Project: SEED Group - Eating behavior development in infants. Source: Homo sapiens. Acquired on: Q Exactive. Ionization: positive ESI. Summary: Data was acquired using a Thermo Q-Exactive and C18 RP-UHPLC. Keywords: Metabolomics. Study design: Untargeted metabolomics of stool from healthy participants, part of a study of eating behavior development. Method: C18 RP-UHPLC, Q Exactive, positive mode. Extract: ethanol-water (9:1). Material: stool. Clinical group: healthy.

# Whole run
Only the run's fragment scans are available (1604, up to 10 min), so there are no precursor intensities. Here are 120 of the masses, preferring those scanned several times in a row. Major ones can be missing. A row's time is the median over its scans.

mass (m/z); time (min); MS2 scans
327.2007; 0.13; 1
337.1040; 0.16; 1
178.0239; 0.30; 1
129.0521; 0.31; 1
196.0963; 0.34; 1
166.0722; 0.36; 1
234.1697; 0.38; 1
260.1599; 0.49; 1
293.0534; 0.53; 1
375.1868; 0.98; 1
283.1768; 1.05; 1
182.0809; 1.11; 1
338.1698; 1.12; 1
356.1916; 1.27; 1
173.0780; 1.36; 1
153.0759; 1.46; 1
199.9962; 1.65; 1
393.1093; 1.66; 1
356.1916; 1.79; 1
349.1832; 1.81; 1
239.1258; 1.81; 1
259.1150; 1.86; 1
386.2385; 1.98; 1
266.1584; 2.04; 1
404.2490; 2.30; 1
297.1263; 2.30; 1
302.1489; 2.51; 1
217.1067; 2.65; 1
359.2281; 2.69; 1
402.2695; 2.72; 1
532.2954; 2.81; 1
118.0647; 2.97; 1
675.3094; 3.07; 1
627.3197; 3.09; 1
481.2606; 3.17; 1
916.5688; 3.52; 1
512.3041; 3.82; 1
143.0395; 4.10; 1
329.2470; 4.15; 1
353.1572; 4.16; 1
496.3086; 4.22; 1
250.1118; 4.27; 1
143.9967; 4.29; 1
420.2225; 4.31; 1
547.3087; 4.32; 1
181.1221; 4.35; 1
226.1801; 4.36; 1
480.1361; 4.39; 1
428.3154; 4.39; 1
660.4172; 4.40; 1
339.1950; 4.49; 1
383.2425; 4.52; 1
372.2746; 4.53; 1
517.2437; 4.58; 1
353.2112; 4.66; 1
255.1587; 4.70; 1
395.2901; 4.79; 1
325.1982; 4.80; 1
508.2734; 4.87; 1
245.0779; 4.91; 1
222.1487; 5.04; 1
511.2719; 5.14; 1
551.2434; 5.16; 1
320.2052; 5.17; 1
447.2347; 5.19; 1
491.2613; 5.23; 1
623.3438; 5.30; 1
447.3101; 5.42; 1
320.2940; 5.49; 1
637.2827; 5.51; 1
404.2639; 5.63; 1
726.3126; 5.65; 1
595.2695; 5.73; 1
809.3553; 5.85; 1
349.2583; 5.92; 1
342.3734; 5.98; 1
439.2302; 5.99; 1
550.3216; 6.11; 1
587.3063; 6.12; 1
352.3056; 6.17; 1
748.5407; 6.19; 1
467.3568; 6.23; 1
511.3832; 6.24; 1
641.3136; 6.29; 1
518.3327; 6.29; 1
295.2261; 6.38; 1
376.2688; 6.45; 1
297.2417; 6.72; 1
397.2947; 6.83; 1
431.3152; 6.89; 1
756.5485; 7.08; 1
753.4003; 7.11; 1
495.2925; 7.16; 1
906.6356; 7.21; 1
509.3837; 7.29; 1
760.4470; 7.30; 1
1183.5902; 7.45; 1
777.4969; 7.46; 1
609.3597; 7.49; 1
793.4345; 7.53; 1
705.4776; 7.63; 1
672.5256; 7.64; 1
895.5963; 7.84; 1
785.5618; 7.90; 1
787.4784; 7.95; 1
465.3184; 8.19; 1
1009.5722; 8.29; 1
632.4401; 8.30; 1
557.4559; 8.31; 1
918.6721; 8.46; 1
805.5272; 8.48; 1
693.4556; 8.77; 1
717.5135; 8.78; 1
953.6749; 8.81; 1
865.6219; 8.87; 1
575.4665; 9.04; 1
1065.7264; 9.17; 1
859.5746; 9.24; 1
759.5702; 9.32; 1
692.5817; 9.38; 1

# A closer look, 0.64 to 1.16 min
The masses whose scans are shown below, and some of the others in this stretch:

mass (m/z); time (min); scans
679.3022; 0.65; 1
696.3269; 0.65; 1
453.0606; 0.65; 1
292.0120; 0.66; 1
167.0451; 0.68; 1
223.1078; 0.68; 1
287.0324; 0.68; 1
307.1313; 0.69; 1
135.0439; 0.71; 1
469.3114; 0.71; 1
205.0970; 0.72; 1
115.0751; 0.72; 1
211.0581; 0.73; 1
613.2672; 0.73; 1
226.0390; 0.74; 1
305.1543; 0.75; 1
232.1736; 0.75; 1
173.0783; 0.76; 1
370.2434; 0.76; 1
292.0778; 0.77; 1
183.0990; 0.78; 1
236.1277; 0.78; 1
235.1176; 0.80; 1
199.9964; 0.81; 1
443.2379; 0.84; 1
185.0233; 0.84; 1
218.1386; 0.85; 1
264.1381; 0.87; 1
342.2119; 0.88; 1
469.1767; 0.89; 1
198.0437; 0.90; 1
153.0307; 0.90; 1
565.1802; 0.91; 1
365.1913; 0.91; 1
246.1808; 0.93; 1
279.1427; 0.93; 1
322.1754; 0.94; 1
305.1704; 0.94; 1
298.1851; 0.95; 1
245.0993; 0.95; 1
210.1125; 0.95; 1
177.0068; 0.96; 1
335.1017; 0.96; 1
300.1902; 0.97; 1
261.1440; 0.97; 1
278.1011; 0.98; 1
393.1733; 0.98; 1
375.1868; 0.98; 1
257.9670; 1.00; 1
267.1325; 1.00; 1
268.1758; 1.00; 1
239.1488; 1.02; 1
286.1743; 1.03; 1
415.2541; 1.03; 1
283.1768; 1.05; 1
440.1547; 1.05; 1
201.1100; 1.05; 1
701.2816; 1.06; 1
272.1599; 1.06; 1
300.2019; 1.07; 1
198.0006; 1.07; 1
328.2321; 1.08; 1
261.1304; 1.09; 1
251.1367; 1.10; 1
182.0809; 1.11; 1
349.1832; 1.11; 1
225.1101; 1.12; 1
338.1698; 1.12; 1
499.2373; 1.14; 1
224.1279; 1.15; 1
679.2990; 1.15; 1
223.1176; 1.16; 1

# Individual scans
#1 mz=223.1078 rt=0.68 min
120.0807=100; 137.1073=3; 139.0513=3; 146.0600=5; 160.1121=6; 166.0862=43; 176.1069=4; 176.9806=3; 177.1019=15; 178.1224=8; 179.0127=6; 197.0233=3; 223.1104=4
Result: C11H14N2O3, [M+H]+: Glycyl-L-phenylalanine or an isomer (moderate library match). NCC(=O)NC(Cc1ccccc1)C(=O)O. Belongs to Organic acids and derivatives > Carboxylic acids and derivatives.
Peak assignments: 120.0807 C8H10N+; 166.0862 C9H12NO2+; 177.1019 C10H13N2O+; 223.1104 C11H15N2O3+ precursor

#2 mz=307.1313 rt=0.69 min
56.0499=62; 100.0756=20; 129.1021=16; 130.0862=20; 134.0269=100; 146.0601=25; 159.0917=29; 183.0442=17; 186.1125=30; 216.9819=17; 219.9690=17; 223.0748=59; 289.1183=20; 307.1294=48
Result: Level 3: C12H22N2O5S | [M+H]+ | CCCCC(=O)NC(CCSCC(N)C(=O)O)C(=O)O or isomer.
Peak assignments: 56.0499 C3H6N+; 129.1021 C6H13N2O+; 130.0862 C6H12NO2+; 134.0269 C4H8NO2S+; 159.0917 C10H11N2+; 186.1125 C9H16NO3+; 223.0748 C7H15N2O4S+; 307.1294 C12H23N2O5S+ precursor

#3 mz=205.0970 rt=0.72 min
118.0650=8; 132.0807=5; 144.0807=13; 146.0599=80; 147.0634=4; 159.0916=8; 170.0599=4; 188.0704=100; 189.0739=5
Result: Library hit: Tryptophan; C11H12N2O2; [M+H]+; NC(Cc1c[nH]c2ccccc12)C(=O)O. The isomer O=C(O)CNCc1c[nH]c2ccccc12 fits about as well. (Indoles and derivatives).
Peak assignments: 118.0650 C8H8N+; 132.0807 C9H10N+; 144.0807 C10H10N+; 146.0599 C9H8NO+; 159.0916 C10H11N2+; 170.0599 C11H8NO+; 188.0704 C11H10NO2+

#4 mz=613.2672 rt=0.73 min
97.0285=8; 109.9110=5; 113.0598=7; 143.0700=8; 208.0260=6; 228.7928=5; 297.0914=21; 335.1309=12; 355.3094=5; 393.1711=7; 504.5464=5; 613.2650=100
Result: Low-mass fragments fit 113.0598 C6H9O2+, 97.0285 C5H5O2+. No formula scored well. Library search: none.

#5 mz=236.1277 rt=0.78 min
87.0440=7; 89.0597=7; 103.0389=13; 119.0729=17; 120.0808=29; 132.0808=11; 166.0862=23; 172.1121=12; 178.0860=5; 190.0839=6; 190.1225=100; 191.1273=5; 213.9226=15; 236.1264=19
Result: C13H18NO3+; most likely C13H17NO3 as [M+H]+. No structure assigned. (p = 0.95). Class: Carboxylic acids and derivatives.
Peak assignments: 87.0440 C4H7O2+; 103.0389 C4H7O3+; 119.0729 C8H9N+•; 120.0808 C8H10N+; 132.0808 C9H10N+; 166.0862 C9H12NO2+; 172.1121 C12H14N+; 178.0860 C10H12NO2+; 190.1225 C12H16NO+; 236.1264 C13H18NO3+ precursor
Possible structures for C13H17NO3 [M+H]+ (probability): 2-(2-methylpropanoylamino)-3-phenylpropanoic acid, CC(C)C(=O)NC(Cc1ccccc1)C(=O)O (8%); CC(=O)C(C)NC(Cc1ccccc1)C(=O)O (in silico) (6%); Phe-C4:0, CCCC(=O)NC(Cc1ccccc1)C(=O)O (5%); other (81%)

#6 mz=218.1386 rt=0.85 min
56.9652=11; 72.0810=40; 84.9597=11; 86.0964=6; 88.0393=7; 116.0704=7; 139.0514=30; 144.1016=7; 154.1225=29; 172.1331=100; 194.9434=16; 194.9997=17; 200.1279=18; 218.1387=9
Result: Ion formula C10H20NO4+; adduct and structure open. (p = 1.00). Class: Carboxylic acids and derivatives.
Peak assignments: 72.0810 C4H10N+; 86.0964 C5H12N+; 88.0393 C3H6NO2+; 116.0704 C5H10NO2+; 144.1016 C7H14NO2+; 154.1225 C9H16NO+; 172.1331 C9H18NO2+; 200.1279 C10H18NO3+; 218.1387 C10H20NO4+ precursor

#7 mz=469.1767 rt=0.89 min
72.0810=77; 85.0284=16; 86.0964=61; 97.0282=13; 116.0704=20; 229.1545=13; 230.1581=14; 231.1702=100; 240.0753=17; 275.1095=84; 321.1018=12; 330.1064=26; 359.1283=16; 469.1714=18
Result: Low-mass fragments fit 116.0704 C5H10NO2+, 86.0964 C5H12N+, 85.0284 C4H5O2+, 72.0810 C4H10N+. Often a marker: 86.0964 (leucine or isoleucine immonium); isomers are possible. No formula scored well. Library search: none.

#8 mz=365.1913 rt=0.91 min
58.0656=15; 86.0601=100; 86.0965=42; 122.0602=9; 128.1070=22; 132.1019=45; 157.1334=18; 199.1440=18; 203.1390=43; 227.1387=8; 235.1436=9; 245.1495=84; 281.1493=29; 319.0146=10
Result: Ion formula C15H29N2O8+; adduct and structure open. (p = 0.97). Class: Carboxylic acids and derivatives.
Peak assignments: 58.0656 C3H8N+; 86.0601 C4H8NO+; 86.0965 C5H12N+; 122.0602 C7H8NO+; 128.1070 C7H14NO+; 132.1019 C6H14NO2+; 157.1334 C8H17N2O+; 199.1440 C10H19N2O2+; 203.1390 C9H19N2O3+; 227.1387 C11H19N2O3+; 235.1436 C13H19N2O2+; 245.1495 C11H21N2O4+; 281.1493 C14H21N2O4+

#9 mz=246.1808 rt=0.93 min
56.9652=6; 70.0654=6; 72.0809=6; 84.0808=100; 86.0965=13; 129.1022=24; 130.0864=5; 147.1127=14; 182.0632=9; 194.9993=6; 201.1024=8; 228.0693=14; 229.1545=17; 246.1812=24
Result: Tentative: Lysylvaline (C11H23N3O3, [M+H]+), CC(C)C(NC(=O)C(N)CCCCN)C(=O)O, or a close isomer. Belongs to Organic acids and derivatives > Carboxylic acids and derivatives.
Peak assignments: 70.0654 C4H8N+; 72.0809 C4H10N+; 84.0808 C5H10N+; 86.0965 C5H12N+; 129.1022 C6H13N2O+; 130.0864 C6H12NO2+; 147.1127 C6H15N2O2+; 229.1545 C11H21N2O3+; 246.1812 C11H24N3O3+ precursor

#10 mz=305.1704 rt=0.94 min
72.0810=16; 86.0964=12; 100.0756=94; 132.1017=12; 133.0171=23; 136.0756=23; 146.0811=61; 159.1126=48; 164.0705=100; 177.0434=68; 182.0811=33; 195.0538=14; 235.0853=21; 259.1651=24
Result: Ion formula probably C13H25N2O6+. (p = 0.58).
Peak assignments: 72.0810 C4H10N+; 86.0964 C5H12N+; 100.0756 C5H10NO+; 132.1017 C6H14NO2+; 136.0756 C8H10NO+; 146.0811 C6H12NO3+; 159.1126 C7H15N2O2+; 164.0705 C9H10NO2+; 259.1651 C12H23N2O4+

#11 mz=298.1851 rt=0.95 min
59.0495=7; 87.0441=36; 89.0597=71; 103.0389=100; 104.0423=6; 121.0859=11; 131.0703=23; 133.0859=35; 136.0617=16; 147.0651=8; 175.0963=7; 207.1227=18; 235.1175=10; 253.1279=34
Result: C12H28NO7+; most likely C12H24O7 as [M+NH4]+. No structure assigned. (p = 0.95). Class: Carboxylic acids and derivatives.
Peak assignments: 59.0495 C3H7O+; 87.0441 C4H7O2+; 89.0597 C4H9O2+; 103.0389 C4H7O3+; 131.0703 C6H11O3+; 147.0651 C6H11O4+; 207.1227 C9H19O5+; 235.1175 C10H19O6+; 253.1279 C10H21O7+
Possible structures for C12H24O7 [M+NH4]+ (probability): CCOC(=O)COCCOCCOCCOCCO (48%); other (52%)

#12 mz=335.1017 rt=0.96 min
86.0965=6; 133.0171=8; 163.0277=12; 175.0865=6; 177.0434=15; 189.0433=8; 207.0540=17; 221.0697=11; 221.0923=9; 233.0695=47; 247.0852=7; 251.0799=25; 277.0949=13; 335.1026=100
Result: Reads as metal adduct ion. (p = 0.61)

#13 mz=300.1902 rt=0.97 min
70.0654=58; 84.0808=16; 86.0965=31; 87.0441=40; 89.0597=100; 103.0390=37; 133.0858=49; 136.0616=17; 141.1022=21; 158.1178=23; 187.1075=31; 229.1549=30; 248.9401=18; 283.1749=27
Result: C14H26N3O4+; most likely C14H25N3O4 as [M+H]+. No structure assigned. (p = 0.93).
Peak assignments: 70.0654 C4H8N+; 84.0808 C5H10N+; 86.0965 C5H12N+; 87.0441 C4H7O2+; 103.0390 C4H7O3+; 141.1022 C7H13N2O+; 158.1178 C8H16NO2+; 187.1075 C8H15N2O3+; 229.1549 C11H21N2O3+
Possible structures for C14H25N3O4 [M+H]+ (probability): Ala-Pro-Ile, CCC(C)C(NC(=O)C1CCCN1C(=O)C(C)N)C(=O)O (12%); Ala-Pro-Leu, CC(C)CC(NC(=O)C1CCCN1C(=O)C(C)N)C(=O)O (4%); other (84%)

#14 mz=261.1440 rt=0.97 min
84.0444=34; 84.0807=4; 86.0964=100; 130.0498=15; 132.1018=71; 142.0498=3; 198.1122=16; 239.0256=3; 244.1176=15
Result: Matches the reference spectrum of gamma-Glutamylleucine. Formula C11H20N2O5, ion [M+H]+, structure C(CC(=O)NC(CC(C)C)C(=O)O)C(N)C(=O)O. Stereochemistry is not determined. Belongs to Organic acids and derivatives / Carboxylic acids and derivatives.
Peak assignments: 84.0444 C4H6NO+; 86.0964 C5H12N+; 130.0498 C5H8NO3+; 132.1018 C6H14NO2+; 142.0498 C6H8NO3+; 198.1122 C10H16NO3+; 244.1176 C11H18NO5+

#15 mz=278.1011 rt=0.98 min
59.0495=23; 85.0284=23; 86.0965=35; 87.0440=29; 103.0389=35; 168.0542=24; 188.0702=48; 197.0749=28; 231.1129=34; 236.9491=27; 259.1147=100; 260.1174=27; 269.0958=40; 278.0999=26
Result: Low-mass fragments fit 103.0389 C4H7O3+, 87.0440 C4H7O2+, 86.0965 C5H12N+, 85.0284 C4H5O2+, 59.0495 C3H7O+. Often a marker: 86.0965 (leucine or isoleucine immonium); isomers are possible. No formula scored well. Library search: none.

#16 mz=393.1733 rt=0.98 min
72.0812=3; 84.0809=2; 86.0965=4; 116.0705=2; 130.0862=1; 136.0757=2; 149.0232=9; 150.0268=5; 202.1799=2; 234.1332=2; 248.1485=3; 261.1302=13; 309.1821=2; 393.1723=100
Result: Low-mass fragments fit 136.0757 C8H10NO+, 130.0862 C6H12NO2+, 116.0705 C5H10NO2+, 86.0965 C5H12N+, 84.0809 C5H10N+, 72.0812 C4H10N+. Often a marker: 86.0965 (leucine or isoleucine immonium); isomers are possible. No formula scored well. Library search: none.

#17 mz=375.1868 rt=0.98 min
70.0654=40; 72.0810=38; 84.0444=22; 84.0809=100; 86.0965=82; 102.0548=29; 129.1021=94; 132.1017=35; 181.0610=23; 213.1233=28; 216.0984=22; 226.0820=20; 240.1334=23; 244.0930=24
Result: C15H27N4O7+; most likely C15H26N4O7 as [M+H]+. No structure assigned. (p = 0.73).
Peak assignments: 70.0654 C4H8N+; 72.0810 C4H10N+; 84.0444 C4H6NO+; 84.0809 C5H10N+; 86.0965 C5H12N+; 102.0548 C4H8NO2+; 129.1021 C6H13N2O+; 132.1017 C6H14NO2+; 181.0610 C8H9N2O3+; 213.1233 C10H17N2O3+; 216.0984 C8H14N3O4+; 226.0820 C9H12N3O4+; 240.1334 C11H18N3O3+; 244.0930 C9H14N3O5+
Possible structures for C15H26N4O7 [M+H]+ (probability): Glu-Asn-Ile, CCC(C)C(NC(=O)C(CC(N)=O)NC(=O)C(N)CCC(=O)O)C(=O)O (15%); other (85%)

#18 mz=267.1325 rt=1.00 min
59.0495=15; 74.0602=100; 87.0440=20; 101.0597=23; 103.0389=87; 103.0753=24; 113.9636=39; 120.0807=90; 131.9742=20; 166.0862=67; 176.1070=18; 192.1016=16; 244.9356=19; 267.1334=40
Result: [M+H]+ of C13H18N2O4; a weak lead is H-Thr-Phe-OH, CC(O)C(N)C(=O)NC(Cc1ccccc1)C(=O)O or something close to it. (p = 0.57). Class: Carboxylic acids and derivatives.
Peak assignments: 59.0495 C3H7O+; 74.0602 C3H8NO+; 87.0440 C4H7O2+; 101.0597 C5H9O2+; 103.0389 C4H7O3+; 103.0753 C5H11O2+; 120.0807 C8H10N+; 166.0862 C9H12NO2+; 176.1070 C11H14NO+; 192.1016 C11H14NO2+; 267.1334 C13H19N2O4+ precursor

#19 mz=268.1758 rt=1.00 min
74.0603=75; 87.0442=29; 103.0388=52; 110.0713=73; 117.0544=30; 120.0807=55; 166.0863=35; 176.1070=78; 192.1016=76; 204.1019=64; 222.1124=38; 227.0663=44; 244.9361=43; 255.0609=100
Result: Low-mass fragments fit 110.0713 C5H8N3+, 74.0603 C3H8NO+. Often a marker: 110.0713 (histidine immonium); isomers are possible. No formula scored well. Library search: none.

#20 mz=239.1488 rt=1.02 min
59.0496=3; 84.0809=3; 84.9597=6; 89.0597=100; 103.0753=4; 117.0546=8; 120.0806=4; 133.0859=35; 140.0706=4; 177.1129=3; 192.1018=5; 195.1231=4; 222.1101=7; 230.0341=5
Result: Likely pentaethylene glycol, OCCOCCOCCOCCOCCO (C10H22O6, [M+H]+). (p = 0.82). Class: Organooxygen compounds.
Peak assignments: 89.0597 C4H9O2+ from *CCOCCO; 117.0546 C5H9O3+; 195.1231 C8H19O5+
Possible structures for C10H22O6 [M+H]+ (probability): pentaethylene glycol, OCCOCCOCCOCCOCCO (82%); other (18%)

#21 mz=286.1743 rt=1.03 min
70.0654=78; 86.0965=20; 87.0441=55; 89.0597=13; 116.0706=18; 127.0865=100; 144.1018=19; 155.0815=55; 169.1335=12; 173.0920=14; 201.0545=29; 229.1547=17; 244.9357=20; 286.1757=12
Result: C13H24N3O4+; most likely C13H23N3O4 as [M+H]+. No structure assigned. (p = 0.73).
Peak assignments: 70.0654 C4H8N+; 86.0965 C5H12N+; 87.0441 C4H7O2+; 89.0597 C4H9O2+; 116.0706 C5H10NO2+; 127.0865 C6H11N2O+; 144.1018 C7H14NO2+; 155.0815 C7H11N2O2+; 169.1335 C9H17N2O+; 173.0920 C7H13N2O3+; 229.1547 C11H21N2O3+; 286.1757 C13H24N3O4+ precursor

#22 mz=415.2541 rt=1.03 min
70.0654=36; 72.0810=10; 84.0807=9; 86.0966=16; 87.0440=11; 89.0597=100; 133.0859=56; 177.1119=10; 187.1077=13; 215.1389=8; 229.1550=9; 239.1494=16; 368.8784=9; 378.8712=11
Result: Low-mass fragments fit 89.0597 C4H9O2+, 87.0440 C4H7O2+, 86.0966 C5H12N+, 84.0807 C5H10N+, 72.0810 C4H10N+, 70.0654 C4H8N+. Often a marker: 89.0597 (polyethylene glycol unit), 86.0966 (leucine or isoleucine immonium), 70.0654 (proline immonium); isomers are possible. Tentative formulas, best first: C19H35N4O6+ 0.13. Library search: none.

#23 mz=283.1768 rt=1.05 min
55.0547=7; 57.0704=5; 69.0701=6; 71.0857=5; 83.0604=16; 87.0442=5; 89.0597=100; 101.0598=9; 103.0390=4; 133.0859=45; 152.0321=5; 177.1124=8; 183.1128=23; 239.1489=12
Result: Low-mass fragments fit 89.0597 C4H9O2+, 83.0604 C4H7N2+, 71.0857 C5H11+, 69.0701 C5H9+, 55.0547 C4H7+. Often a marker: 89.0597 (polyethylene glycol unit); isomers are possible. No formula scored well. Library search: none.

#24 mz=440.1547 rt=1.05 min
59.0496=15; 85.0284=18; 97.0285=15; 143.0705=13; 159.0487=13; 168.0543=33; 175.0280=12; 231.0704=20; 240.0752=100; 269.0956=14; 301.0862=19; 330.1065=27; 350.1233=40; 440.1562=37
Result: Low-mass fragments fit 143.0705 C7H11O3+, 97.0285 C5H5O2+, 85.0284 C4H5O2+, 59.0496 C3H7O+. No formula scored well. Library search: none.

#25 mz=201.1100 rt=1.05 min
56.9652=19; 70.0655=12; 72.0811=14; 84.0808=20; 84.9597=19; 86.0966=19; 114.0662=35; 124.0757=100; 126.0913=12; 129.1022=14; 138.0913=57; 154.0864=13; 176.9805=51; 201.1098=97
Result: Ion formula probably C13H14NO+. The selected precursor is its M+1 isotope peak.

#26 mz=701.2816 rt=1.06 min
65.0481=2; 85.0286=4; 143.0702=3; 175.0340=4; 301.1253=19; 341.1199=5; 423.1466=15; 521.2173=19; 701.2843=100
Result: Ion formula probably C40H42N2NaO8+. (p = 0.51).
Peak assignments: 85.0286 C4H5O2+; 143.0702 C7H11O3+; 175.0340 C5H7N2O5+; 301.1253 C12H22NaO7+; 341.1199 C14H22NaO8+; 423.1466 C28H20N2NaO+; 701.2843 C40H42N2NaO8+ precursor

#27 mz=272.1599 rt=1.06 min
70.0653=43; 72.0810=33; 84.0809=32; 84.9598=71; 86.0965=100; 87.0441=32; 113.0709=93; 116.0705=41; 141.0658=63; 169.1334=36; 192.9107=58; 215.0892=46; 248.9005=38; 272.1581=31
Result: C12H22N3O4+; most likely C12H21N3O4 as [M+H]+. No structure assigned. A better scan would help confirm this. (p = 0.90).
Peak assignments: 70.0653 C4H8N+; 72.0810 C4H10N+; 84.0809 C5H10N+; 86.0965 C5H12N+; 87.0441 C4H7O2+; 113.0709 C5H9N2O+; 116.0705 C5H10NO2+; 141.0658 C6H9N2O2+; 169.1334 C9H17N2O+; 215.0892 C8H13N3O4+•; 272.1581 C12H22N3O4+ precursor

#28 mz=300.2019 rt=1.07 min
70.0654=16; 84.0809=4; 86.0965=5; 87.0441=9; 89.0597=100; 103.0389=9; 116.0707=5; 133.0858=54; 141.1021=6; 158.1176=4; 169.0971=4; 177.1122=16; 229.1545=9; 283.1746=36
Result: Likely Hexaethylene glycol, OCCOCCOCCOCCOCCOCCO or a close isomer (C12H26O7, [M+NH4]+). (p = 0.80). Class: Organooxygen compounds.
Peak assignments: 87.0441 C4H7O2+; 89.0597 C4H9O2+; 103.0389 C4H7O3+; 158.1176 C8H16NO2+; 283.1746 C12H27O7+
Possible structures for C12H26O7 [M+NH4]+ (probability): Hexaethylene glycol, OCCOCCOCCOCCOCCOCCO (47%); other (53%)

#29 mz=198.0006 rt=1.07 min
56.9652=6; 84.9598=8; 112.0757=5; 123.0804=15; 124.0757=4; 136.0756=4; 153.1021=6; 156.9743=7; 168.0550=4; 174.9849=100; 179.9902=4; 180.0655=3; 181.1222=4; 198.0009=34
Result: Probably not a sample metabolite as such: calcium adduct ion, CaC5H8N3OS+. (p = 0.62)

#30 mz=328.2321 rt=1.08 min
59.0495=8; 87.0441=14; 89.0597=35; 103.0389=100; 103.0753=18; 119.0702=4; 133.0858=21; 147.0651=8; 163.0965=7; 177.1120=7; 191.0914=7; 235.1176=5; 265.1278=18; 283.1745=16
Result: C14H34NO7+; most likely C14H30O7 as [M+NH4]+. No structure assigned. (p = 0.87). Class: Organooxygen compounds.
Peak assignments: 59.0495 C3H7O+; 87.0441 C4H7O2+; 89.0597 C4H9O2+; 103.0389 C4H7O3+; 103.0753 C5H11O2+; 119.0702 C5H11O3+; 147.0651 C6H11O4+; 163.0965 C7H15O4+; 177.1120 C8H17O4+; 283.1745 C12H27O7+

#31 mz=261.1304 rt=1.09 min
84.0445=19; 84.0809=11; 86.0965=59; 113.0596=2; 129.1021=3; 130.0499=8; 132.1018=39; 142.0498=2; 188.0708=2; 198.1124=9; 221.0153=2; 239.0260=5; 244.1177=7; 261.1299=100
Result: Comes out with scan 20, and the two masses fit one molecule, C10H22O6, as [M+H]+ there and [M+Na]+ here. From this scan alone: Low-mass fragments fit 132.1018 C6H14NO2+, 86.0965 C5H12N+, 84.0809 C5H10N+, 84.0445 C4H6NO+. Often a marker: 86.0965 (leucine or isoleucine immonium), 84.0809 (lysine or pipecolate immonium), 84.0445 (glutamate or glutamine fragment); isomers are possible. No formula scored well. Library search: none.

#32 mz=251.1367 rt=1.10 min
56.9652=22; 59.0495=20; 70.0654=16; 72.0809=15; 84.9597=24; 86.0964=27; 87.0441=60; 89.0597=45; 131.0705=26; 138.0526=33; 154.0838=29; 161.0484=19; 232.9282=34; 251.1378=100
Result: C11H20N2NaO3+; most likely C11H20N2O3 as [M+Na]+. No structure assigned. A better scan would help confirm this. (p = 0.70).
Peak assignments: 59.0495 C3H7O+; 70.0654 C4H8N+; 72.0809 C4H10N+; 86.0964 C5H12N+; 87.0441 C4H7O2+; 131.0705 C6H11O3+; 138.0526 C5H9NNaO2+; 154.0838 C6H13NNaO2+; 251.1378 C11H20N2NaO3+ precursor

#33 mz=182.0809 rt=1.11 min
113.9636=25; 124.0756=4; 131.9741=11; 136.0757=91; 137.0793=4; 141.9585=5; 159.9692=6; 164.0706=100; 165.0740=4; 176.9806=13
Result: C9H12NO3+; most likely C9H11NO3 as [M+H]+. No structure assigned. (p = 0.89).
Peak assignments: 136.0757 C8H10NO+; 164.0706 C9H10NO2+

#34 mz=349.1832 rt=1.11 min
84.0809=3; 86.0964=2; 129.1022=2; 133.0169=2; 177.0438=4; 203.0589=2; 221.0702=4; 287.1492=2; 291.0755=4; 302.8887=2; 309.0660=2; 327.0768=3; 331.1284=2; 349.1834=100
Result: Low-mass fragments fit 129.1022 C6H13N2O+, 86.0964 C5H12N+, 84.0809 C5H10N+. Often a marker: 86.0964 (leucine or isoleucine immonium), 84.0809 (lysine or pipecolate immonium); isomers are possible. No formula scored well. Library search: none.

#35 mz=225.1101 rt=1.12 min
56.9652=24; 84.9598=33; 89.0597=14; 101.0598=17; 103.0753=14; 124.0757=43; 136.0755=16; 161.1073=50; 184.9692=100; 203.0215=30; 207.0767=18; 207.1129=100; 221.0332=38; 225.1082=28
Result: Low-mass fragments fit 161.1073 C10H13N2+, 103.0753 C5H11O2+, 101.0598 C5H9O2+, 89.0597 C4H9O2+. No formula scored well. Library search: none.

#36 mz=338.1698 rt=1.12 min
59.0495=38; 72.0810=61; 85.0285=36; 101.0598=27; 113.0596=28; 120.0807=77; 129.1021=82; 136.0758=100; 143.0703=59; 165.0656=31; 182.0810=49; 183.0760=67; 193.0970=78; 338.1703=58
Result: C16H24N3O5+; most likely C16H23N3O5 as [M+H]+. No structure assigned. A better scan would help confirm this. (p = 0.81).
Peak assignments: 59.0495 C3H7O+; 72.0810 C4H10N+; 85.0285 C4H5O2+; 101.0598 C5H9O2+; 113.0596 C6H9O2+; 120.0807 C8H10N+; 129.1021 C6H13N2O+; 136.0758 C8H10NO+; 143.0703 C7H11O3+; 165.0656 C8H9N2O2+; 182.0810 C9H12NO3+; 183.0760 C8H11N2O3+; 193.0970 C10H13N2O2+; 338.1703 C16H24N3O5+ precursor

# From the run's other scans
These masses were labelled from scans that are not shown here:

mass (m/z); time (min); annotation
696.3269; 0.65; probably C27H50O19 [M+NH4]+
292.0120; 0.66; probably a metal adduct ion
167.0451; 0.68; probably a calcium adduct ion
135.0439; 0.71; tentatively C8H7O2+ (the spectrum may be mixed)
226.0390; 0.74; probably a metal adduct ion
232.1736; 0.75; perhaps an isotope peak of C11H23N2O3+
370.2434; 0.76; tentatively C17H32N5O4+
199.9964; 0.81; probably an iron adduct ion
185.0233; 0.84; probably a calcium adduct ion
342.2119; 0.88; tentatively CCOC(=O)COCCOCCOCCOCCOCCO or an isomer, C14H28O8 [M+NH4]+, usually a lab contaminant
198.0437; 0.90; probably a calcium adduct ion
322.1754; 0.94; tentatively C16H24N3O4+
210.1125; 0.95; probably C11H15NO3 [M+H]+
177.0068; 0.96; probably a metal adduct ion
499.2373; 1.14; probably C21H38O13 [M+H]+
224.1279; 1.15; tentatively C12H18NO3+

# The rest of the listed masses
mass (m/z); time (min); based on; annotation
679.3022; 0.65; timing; probably [M+H]+ of the molecule that gives 696.3269 (C27H50O19)
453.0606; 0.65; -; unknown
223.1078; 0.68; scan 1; tentatively Glycyl-L-phenylalanine or an isomer, C11H14N2O3 [M+H]+
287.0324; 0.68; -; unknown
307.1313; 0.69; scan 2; tentatively CCCCC(=O)NC(CCSCC(N)C(=O)O)C(=O)O or an isomer, C12H22N2O5S [M+H]+
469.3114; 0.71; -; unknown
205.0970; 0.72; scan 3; putatively Tryptophan or an isomer, C11H12N2O2 [M+H]+
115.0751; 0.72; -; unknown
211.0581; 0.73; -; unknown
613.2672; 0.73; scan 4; unknown
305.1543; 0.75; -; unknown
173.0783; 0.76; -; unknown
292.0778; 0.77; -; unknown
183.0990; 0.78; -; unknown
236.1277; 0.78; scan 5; probably C13H17NO3 [M+H]+
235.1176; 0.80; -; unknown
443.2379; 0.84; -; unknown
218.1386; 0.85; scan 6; C10H20NO4+
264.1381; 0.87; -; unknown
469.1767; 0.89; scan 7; unknown
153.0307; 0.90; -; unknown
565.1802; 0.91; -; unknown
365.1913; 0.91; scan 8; C15H29N2O8+
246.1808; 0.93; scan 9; tentatively Lysylvaline or an isomer, C11H23N3O3 [M+H]+
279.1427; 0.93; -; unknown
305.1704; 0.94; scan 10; tentatively C13H25N2O6+
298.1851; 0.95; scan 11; probably C12H24O7 [M+NH4]+
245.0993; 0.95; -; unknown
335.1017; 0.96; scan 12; probably a metal adduct ion
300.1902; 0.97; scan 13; probably C14H25N3O4 [M+H]+
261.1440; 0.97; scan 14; putatively gamma-Glutamylleucine or an isomer, C11H20N2O5 [M+H]+
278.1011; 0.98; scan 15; unknown
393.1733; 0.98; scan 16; unknown
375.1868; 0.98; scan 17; probably C15H26N4O7 [M+H]+
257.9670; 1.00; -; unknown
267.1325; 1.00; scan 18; tentatively H-Thr-Phe-OH or an isomer, C13H18N2O4 [M+H]+
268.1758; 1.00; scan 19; unknown
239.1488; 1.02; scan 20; likely pentaethylene glycol, C10H22O6 [M+H]+, usually a lab contaminant
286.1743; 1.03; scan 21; probably C13H23N3O4 [M+H]+
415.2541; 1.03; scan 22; unknown
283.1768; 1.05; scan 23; unknown
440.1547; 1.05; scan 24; unknown
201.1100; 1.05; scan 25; perhaps an isotope peak of C13H14NO+
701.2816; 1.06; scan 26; tentatively C40H42N2NaO8+
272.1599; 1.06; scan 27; probably C12H21N3O4 [M+H]+
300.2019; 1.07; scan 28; likely Hexaethylene glycol or an isomer, C12H26O7 [M+NH4]+, usually a lab contaminant
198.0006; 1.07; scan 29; probably a calcium adduct ion
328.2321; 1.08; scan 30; probably C14H30O7 [M+NH4]+
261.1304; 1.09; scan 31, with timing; probably [M+Na]+ of the molecule that gives 239.1488 (likely pentaethylene glycol), usually a lab contaminant
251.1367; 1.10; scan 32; probably C11H20N2O3 [M+Na]+
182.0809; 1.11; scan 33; probably C9H11NO3 [M+H]+
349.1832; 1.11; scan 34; unknown
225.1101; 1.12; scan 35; unknown
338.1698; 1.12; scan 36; probably C16H23N3O5 [M+H]+
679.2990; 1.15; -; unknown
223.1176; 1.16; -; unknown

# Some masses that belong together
- At 0.65 min, 2 masses probably come from one molecule, C27H50O19: 696.3269 [M+NH4]+ and 679.3022 [M+H]+.
- At 1.02 min, 2 masses probably come from one molecule, likely pentaethylene glycol (C10H22O6), usually a lab contaminant: 239.1488 [M+H]+ and 261.1304 [M+Na]+.